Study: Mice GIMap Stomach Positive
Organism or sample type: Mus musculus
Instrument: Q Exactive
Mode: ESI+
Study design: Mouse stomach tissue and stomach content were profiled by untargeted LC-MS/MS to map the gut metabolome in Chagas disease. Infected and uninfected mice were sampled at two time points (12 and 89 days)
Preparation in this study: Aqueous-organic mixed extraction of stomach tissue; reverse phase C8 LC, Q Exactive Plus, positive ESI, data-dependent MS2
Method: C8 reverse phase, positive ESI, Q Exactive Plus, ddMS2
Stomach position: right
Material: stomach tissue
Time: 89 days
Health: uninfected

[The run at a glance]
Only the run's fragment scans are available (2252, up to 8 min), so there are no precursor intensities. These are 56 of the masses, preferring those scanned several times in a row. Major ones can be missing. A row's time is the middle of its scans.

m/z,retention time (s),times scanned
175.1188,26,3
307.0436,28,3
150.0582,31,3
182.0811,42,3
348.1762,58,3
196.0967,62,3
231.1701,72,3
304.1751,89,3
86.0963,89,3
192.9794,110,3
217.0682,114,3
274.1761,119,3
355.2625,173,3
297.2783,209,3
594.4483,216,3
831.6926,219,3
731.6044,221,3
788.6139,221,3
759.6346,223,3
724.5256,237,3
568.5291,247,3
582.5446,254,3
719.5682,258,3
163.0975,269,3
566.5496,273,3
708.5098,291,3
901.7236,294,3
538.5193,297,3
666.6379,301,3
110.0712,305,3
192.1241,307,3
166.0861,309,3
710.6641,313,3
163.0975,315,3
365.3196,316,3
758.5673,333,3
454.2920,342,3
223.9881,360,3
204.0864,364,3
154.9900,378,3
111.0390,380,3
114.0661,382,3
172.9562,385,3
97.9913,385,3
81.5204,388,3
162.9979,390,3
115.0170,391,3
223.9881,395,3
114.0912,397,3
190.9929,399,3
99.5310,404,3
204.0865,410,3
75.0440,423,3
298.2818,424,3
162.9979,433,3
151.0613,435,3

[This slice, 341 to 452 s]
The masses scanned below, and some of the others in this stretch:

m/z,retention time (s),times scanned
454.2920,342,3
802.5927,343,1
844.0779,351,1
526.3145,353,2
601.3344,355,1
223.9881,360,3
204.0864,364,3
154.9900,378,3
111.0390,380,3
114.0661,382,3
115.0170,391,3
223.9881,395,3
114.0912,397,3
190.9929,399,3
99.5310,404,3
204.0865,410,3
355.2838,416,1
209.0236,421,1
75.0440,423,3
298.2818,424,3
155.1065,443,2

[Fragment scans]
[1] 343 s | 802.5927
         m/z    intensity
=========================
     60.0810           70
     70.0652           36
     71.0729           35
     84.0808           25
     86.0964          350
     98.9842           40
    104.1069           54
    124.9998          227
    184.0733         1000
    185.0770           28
[M+H]+ of PC 36:2;O, C44H84NO9P. Estimated probability 0.92.
Annotated peaks: 184.0733 C5H15NO4P+; 124.9998 C2H6O4P+; 104.1069 C5H14NO+; 98.9842 H4O4P+; 86.0964 C5H12N+; 60.0810 C3H10N+

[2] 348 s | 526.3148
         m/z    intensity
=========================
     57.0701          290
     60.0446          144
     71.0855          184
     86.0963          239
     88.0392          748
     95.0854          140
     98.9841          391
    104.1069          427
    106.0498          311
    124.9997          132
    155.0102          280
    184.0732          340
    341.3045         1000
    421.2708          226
Tentatively the lipid LPS 18:0 (C24H48NO9P, [M+H]+). Estimated probability 0.91.
Annotated peaks: 421.2708 C21H42O6P+ (loss of C3H7NO3); 341.3045 C21H41O3+ (loss of C3H8NO6P); 184.0732 C5H15NO4P+; 155.0102 C3H8O5P+; 124.9997 C2H6O4P+; 106.0498 C3H8NO3+; 104.1069 C5H14NO+; 98.9841 H4O4P+; 95.0854 C7H11+; 88.0392 C3H6NO2+; 86.0963 C5H12N+; 71.0855 C5H11+; 60.0446 C2H6NO+; 57.0701 C4H9+

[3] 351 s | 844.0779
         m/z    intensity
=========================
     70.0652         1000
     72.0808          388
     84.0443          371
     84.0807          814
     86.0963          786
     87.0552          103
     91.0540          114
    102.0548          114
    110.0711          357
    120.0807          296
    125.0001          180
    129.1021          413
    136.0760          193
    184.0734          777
Low-mass fragments fit 136.0760 C8H10NO+, 129.1021 C6H13N2O+, 120.0807 C8H10N+, 110.0711 C5H8N3+, 102.0548 C4H8NO2+, 91.0540 C7H7+, 87.0552 C3H7N2O+, 86.0963 C5H12N+, 84.0807 C5H10N+, 84.0443 C4H6NO+, 72.0808 C4H10N+, 70.0652 C4H8N+. Often a marker: 136.0760 (tyrosine immonium), 120.0807 (phenylalanine immonium), 110.0711 (histidine immonium); isomers are possible.

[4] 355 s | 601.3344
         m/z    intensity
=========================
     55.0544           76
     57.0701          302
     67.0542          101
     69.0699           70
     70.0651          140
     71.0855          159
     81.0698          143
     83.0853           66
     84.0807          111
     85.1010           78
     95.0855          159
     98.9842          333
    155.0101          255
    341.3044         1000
Low-mass fragments fit 95.0855 C7H11+, 85.1010 C6H13+, 84.0807 C5H10N+, 83.0853 C6H11+, 81.0698 C6H9+, 71.0855 C5H11+, 70.0651 C4H8N+, 69.0699 C5H9+, 67.0542 C5H7+, 57.0701 C4H9+, 55.0544 C4H7+.

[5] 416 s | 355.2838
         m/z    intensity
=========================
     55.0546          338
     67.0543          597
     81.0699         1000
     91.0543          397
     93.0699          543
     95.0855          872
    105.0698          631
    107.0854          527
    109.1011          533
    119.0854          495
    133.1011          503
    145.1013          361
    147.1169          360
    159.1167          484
Ion formula C21H39O4+; adduct and structure open. Estimated probability 1.00.
Annotated peaks: 159.1167 C12H15+; 147.1169 C11H15+; 145.1013 C11H13+; 133.1011 C10H13+; 119.0854 C9H11+; 109.1011 C8H13+; 107.0854 C8H11+; 105.0698 C8H9+; 95.0855 C7H11+; 93.0699 C7H9+; 91.0543 C7H7+; 81.0699 C6H9+; 67.0543 C5H7+; 55.0546 C4H7+

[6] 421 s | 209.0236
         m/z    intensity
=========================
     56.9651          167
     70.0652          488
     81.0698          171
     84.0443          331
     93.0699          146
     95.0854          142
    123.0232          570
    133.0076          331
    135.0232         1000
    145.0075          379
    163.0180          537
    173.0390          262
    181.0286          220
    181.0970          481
Precursor loses CH2O2 to 163.0180, CH2O2 + H2O to 145.0075, C2H2O3 to 135.0232, C3H2O3 to 123.0232. Low-mass fragments fit 84.0443 C4H6NO+, 70.0652 C4H8N+. Often a marker: 84.0443 (glutamate or glutamine fragment), 70.0652 (proline immonium); isomers are possible.

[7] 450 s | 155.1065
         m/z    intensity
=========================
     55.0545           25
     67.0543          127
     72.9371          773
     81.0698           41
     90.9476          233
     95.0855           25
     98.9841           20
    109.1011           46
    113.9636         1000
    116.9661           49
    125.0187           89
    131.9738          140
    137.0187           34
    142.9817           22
Ion C9H15O2+, likely [M+H]+ of C9H14O2; structure open. Much of the strong signal is not assigned to this ion.

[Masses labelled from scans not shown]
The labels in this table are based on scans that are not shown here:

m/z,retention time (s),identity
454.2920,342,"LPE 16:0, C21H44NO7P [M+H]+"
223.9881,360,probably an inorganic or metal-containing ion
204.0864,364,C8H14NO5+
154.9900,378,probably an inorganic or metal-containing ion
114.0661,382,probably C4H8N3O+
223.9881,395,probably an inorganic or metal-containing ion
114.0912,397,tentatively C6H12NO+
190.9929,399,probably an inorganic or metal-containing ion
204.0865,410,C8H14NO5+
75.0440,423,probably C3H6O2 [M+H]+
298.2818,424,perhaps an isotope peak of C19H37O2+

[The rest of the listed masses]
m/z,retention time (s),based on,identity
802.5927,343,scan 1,"PC 36:2;O, C44H84NO9P [M+H]+"
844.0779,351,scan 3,unknown
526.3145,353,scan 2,"tentatively LPS 18:0, C24H48NO9P [M+H]+"
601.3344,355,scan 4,unknown
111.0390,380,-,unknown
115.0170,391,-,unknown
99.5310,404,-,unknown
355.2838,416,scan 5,C21H39O4+
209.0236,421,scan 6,unknown
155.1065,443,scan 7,probably C9H14O2 [M+H]+ (the spectrum may be mixed)